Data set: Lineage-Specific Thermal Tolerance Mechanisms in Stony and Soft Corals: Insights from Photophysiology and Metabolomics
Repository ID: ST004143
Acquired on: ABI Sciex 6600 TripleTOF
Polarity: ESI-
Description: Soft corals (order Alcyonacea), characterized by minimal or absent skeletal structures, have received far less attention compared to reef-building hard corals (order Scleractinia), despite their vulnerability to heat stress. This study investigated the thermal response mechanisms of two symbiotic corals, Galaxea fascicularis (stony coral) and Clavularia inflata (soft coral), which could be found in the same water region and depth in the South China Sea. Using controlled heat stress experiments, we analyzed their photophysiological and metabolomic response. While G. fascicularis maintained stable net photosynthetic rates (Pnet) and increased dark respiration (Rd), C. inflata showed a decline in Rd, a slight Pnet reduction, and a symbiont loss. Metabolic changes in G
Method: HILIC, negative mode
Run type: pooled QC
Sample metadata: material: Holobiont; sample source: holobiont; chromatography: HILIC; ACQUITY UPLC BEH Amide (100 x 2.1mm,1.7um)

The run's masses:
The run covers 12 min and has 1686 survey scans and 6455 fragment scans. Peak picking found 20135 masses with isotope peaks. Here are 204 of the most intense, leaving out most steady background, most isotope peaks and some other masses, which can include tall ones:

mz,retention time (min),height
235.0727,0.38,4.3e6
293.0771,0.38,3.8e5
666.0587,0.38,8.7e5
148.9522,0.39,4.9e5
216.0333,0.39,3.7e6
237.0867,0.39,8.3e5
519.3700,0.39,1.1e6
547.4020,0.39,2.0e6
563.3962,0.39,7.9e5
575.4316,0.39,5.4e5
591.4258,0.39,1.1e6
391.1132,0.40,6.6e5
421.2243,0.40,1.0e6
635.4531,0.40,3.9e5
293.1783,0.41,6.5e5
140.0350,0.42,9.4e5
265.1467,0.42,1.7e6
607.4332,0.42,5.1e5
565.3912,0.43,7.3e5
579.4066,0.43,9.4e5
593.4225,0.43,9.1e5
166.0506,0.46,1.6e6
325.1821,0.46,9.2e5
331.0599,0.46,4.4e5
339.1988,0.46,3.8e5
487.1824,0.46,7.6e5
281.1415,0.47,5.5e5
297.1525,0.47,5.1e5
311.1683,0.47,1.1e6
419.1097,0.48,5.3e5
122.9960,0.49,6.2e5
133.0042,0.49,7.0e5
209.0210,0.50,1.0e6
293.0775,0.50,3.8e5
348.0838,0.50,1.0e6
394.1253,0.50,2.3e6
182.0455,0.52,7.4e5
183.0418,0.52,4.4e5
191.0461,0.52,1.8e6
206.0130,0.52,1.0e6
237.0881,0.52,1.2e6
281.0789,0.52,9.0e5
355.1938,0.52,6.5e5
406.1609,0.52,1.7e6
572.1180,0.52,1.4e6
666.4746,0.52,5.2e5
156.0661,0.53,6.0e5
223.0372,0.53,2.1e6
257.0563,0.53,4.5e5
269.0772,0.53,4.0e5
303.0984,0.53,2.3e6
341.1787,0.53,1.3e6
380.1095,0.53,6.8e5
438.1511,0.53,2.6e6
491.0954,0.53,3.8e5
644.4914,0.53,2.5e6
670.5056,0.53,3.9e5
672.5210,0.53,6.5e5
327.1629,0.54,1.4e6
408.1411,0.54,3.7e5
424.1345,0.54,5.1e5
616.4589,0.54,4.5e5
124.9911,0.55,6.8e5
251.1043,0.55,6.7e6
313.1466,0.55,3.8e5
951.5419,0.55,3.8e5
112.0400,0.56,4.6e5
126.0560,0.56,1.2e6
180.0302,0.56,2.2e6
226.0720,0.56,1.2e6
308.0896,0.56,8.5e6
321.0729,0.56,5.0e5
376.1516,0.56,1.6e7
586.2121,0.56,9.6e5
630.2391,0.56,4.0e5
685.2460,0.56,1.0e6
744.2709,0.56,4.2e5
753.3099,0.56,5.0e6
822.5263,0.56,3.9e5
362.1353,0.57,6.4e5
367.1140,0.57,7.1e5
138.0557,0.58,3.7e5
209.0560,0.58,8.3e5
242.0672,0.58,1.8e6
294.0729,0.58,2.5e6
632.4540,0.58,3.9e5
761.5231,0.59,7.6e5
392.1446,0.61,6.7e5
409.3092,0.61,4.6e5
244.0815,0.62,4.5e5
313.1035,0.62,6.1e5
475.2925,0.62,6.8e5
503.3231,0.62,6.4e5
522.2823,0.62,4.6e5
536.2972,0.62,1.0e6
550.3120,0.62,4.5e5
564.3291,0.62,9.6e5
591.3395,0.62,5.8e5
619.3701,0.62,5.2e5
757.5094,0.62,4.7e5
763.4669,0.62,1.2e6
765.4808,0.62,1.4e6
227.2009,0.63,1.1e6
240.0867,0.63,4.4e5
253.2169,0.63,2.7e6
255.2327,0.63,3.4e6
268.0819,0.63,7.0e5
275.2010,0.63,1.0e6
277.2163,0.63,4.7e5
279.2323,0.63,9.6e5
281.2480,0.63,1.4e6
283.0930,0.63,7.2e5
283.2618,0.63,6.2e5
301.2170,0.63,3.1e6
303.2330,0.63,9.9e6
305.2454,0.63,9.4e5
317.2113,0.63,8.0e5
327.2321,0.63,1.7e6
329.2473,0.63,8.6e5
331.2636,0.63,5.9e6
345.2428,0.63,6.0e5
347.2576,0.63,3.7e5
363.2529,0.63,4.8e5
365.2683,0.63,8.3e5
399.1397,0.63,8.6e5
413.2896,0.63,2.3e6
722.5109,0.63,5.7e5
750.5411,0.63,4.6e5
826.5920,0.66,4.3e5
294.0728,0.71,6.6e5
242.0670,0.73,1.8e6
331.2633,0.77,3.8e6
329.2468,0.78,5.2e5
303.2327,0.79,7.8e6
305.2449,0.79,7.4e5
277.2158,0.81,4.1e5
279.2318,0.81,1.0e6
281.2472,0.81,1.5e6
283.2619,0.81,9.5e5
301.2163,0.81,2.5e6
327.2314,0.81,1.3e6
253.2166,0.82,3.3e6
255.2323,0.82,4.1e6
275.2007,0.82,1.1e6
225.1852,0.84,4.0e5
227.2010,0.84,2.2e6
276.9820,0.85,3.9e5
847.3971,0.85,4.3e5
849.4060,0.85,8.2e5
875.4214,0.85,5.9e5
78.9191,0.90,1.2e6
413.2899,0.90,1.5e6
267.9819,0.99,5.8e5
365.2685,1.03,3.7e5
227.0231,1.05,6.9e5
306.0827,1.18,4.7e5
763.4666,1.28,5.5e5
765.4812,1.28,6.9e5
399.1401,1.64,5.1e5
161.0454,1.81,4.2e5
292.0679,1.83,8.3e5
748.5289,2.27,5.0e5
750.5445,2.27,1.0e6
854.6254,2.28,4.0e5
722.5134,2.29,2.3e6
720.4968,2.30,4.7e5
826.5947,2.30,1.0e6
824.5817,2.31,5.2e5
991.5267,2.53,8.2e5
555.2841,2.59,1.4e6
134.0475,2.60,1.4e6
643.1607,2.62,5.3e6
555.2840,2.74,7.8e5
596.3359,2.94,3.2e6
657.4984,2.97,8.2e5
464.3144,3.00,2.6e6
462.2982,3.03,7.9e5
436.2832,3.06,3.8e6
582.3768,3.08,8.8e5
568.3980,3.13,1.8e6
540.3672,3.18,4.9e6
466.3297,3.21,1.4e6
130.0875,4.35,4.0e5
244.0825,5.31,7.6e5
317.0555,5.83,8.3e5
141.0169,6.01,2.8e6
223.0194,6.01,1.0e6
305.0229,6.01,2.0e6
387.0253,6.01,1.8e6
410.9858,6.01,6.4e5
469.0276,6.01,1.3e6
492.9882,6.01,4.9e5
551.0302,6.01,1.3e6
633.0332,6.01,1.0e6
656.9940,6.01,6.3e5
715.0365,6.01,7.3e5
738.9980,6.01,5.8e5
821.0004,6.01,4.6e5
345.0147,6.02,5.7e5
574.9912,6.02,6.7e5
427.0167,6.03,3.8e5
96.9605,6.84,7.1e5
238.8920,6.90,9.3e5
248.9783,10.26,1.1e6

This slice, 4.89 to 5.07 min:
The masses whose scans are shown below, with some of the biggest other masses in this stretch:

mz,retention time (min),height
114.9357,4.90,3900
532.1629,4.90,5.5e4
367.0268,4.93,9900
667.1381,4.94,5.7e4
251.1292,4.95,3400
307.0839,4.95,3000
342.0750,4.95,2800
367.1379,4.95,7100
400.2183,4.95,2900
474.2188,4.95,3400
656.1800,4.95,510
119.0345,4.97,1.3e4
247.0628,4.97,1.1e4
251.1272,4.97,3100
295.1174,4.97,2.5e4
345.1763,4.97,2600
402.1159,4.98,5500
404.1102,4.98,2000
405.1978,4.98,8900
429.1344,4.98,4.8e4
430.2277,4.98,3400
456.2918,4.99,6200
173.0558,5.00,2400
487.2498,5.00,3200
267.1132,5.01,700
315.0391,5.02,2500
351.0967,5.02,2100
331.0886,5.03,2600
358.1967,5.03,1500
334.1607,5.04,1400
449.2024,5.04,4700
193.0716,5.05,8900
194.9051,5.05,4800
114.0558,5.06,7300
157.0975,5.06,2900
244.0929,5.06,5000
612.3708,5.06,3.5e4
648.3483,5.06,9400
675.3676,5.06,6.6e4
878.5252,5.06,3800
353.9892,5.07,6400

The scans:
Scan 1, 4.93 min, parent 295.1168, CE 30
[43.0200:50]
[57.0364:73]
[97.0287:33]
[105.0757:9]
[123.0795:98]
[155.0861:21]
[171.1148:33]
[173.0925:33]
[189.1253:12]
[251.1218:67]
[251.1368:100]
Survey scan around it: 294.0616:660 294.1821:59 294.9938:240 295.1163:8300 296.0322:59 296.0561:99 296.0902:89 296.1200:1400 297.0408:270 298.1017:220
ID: Best ion formula, uncertain: C15H19O6-. This scan alone may not settle the call. Much of the strong signal is not assigned to this ion.

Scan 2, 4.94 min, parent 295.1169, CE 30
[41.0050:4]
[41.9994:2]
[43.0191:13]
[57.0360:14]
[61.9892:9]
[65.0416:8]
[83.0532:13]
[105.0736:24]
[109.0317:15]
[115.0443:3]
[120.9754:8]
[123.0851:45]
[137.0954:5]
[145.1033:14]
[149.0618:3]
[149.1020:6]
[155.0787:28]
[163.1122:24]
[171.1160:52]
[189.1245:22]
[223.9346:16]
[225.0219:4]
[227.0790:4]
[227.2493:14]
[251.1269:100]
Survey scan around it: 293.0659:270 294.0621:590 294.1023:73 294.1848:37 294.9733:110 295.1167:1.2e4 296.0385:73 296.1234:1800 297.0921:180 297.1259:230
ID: Mass differences fit CO2 to 251.1269. Best ion formula, uncertain: C15H19O6-. This scan alone may not settle the call. Much of the strong signal is not assigned to this ion.

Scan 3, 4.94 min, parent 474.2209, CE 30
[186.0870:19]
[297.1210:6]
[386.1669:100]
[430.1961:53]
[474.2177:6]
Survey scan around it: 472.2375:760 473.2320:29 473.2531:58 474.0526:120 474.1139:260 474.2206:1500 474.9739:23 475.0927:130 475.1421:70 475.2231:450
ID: Assigned product ions: 430.1961 C17H28N5O8-, 386.1669 C15H24N5O7-, 186.0870 C7H12N3O3-. Best ion formula, uncertain: C19H32N5O9-.

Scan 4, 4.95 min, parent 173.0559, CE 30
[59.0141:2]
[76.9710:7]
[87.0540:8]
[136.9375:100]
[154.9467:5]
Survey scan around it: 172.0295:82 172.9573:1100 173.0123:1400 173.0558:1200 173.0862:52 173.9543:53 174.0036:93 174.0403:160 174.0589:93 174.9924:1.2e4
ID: Ion formula C6H9N2O4-; adduct and structure open. This scan alone may not settle the call. Much of the strong signal is not assigned to this ion. The spectrum may be mixed.

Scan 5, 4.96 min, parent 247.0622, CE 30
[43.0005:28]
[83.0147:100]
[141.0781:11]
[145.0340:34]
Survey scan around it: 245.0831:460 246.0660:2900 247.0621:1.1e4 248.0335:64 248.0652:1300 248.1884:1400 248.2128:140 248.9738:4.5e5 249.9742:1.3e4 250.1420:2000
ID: Best ion formula, uncertain: C13H11O5-. This ion alone may not settle the call.

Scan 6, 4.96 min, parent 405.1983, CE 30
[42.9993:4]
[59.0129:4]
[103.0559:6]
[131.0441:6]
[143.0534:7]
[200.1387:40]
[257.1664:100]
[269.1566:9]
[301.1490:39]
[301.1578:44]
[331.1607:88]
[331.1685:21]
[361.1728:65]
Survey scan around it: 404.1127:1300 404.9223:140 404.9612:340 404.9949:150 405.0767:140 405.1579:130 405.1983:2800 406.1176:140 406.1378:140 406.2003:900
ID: Best ion formula, uncertain: C16H29N4O8-. This ion alone may not settle the call.

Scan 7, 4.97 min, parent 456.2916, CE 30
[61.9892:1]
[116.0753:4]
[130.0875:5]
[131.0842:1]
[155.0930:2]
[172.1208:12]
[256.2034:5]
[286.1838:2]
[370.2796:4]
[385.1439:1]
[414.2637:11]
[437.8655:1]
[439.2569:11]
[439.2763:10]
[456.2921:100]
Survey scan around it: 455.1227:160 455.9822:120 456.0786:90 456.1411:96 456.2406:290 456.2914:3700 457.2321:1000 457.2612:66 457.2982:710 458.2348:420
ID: Ion formula C20H38N7O5-; adduct and structure open. This scan alone may not settle the call.

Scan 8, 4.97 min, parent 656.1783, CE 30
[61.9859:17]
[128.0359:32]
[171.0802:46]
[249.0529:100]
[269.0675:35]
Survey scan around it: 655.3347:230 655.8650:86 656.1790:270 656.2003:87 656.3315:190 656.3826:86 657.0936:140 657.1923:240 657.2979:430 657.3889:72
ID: Candidate ion formulas, none certain: C21H39NO20P- 0.15. The spectrum may be mixed.

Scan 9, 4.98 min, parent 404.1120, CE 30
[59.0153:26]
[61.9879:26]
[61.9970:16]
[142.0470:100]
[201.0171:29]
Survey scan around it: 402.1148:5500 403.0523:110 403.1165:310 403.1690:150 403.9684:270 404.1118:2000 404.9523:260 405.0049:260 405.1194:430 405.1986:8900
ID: By mass alone: 59.0153 C2H3O2-. Candidate ion formulas, none certain: C21H20F2NO3S- 0.09.

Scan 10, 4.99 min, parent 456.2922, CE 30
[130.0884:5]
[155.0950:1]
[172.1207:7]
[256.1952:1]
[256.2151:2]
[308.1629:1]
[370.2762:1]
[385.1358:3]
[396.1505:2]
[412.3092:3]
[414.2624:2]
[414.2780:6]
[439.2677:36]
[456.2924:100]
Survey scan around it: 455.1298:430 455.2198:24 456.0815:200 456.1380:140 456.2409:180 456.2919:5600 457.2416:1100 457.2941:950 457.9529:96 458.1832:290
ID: Peaks explained: 439.2677 C20H35N6O5-, 172.1207 C6H14N5O-. Ion C20H38N7O5-, likely [M-H]- of C20H39N7O5; structure open.

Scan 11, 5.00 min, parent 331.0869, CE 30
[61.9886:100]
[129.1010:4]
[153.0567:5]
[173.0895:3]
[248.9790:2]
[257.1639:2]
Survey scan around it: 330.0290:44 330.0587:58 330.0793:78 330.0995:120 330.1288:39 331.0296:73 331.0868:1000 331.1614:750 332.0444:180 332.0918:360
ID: Candidate ion formulas, none certain: C15H15N4O3S- 0.39.

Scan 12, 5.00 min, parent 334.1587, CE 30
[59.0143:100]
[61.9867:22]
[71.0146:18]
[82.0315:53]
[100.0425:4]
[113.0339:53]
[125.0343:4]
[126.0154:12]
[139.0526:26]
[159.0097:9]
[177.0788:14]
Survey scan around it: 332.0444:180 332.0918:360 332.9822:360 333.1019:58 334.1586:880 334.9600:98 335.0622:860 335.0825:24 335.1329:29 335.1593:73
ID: By mass alone: 71.0146 C3H3O2-, 59.0143 C2H3O2-.

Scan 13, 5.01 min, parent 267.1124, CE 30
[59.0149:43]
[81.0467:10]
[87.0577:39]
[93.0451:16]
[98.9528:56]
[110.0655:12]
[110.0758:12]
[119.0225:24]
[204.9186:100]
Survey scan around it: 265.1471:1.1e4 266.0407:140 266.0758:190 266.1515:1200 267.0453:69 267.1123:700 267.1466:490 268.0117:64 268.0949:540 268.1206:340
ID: By mass alone: 87.0577 C3H7N2O-, 81.0467 C4H5N2-, 59.0149 C2H3O2-.

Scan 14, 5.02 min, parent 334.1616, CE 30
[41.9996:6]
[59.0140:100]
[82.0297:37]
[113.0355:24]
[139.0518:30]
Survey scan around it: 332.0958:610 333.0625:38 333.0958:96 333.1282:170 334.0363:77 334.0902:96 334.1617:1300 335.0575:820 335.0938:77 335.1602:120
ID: By mass alone: 82.0297 C4H4NO-, 59.0140 C2H3O2-. Candidate ion formulas, none certain: C13H24N3O7- 0.34.

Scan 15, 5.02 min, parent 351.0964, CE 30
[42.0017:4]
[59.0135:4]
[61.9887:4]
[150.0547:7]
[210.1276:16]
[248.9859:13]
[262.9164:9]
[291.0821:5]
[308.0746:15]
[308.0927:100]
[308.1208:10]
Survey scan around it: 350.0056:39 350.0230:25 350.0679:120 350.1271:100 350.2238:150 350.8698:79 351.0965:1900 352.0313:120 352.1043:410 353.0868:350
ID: Mass differences fit HNCO to 308.0927. Candidate ion formulas, none certain: C12H20N2O8P- 0.09.

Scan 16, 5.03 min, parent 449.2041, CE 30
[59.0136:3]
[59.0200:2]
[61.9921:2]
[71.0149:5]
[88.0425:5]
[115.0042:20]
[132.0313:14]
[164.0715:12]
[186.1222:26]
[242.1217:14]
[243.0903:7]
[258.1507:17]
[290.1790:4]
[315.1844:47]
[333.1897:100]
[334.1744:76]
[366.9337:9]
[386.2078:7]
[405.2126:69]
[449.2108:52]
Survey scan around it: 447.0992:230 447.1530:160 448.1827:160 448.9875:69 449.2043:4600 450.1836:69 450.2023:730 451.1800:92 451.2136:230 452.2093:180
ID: Mass differences fit CO2 to 405.2126. By mass alone: 115.0042 C4H3O4-. Candidate ion formulas, none certain: C21H29N4O7- 0.10.

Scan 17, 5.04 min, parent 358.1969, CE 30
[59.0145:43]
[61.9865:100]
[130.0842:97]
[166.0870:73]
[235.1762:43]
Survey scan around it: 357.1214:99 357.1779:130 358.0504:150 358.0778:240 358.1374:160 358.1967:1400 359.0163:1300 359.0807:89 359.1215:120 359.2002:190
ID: Ion formula C16H28N3O6-; adduct and structure open. This scan alone may not settle the call.

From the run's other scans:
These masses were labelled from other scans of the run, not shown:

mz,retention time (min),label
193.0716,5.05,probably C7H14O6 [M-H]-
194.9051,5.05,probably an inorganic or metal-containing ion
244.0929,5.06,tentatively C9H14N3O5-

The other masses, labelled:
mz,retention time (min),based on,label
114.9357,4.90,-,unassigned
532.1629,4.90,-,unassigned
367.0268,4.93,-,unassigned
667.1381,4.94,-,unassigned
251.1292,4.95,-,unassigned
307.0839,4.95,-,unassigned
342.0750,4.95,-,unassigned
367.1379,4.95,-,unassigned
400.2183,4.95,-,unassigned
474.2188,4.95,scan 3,tentatively C19H32N5O9-
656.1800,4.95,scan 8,unassigned
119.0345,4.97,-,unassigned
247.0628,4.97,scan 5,tentatively C13H11O5-
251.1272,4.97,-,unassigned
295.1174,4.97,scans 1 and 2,tentatively C15H19O6- (the spectrum may be mixed)
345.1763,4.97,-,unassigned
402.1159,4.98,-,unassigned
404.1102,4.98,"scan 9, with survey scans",probably an isotope peak of 402.1159
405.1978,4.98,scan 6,tentatively C16H29N4O8-
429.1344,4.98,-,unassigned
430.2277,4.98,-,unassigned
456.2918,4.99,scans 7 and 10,probably C20H39N7O5 [M-H]-
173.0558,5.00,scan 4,probably C6H9N2O4- (the spectrum may be mixed)
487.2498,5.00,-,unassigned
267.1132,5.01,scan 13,unassigned
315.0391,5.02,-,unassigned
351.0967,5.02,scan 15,unassigned
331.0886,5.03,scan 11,unassigned
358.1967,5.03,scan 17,probably C16H28N3O6-
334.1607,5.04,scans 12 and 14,unassigned
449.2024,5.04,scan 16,unassigned
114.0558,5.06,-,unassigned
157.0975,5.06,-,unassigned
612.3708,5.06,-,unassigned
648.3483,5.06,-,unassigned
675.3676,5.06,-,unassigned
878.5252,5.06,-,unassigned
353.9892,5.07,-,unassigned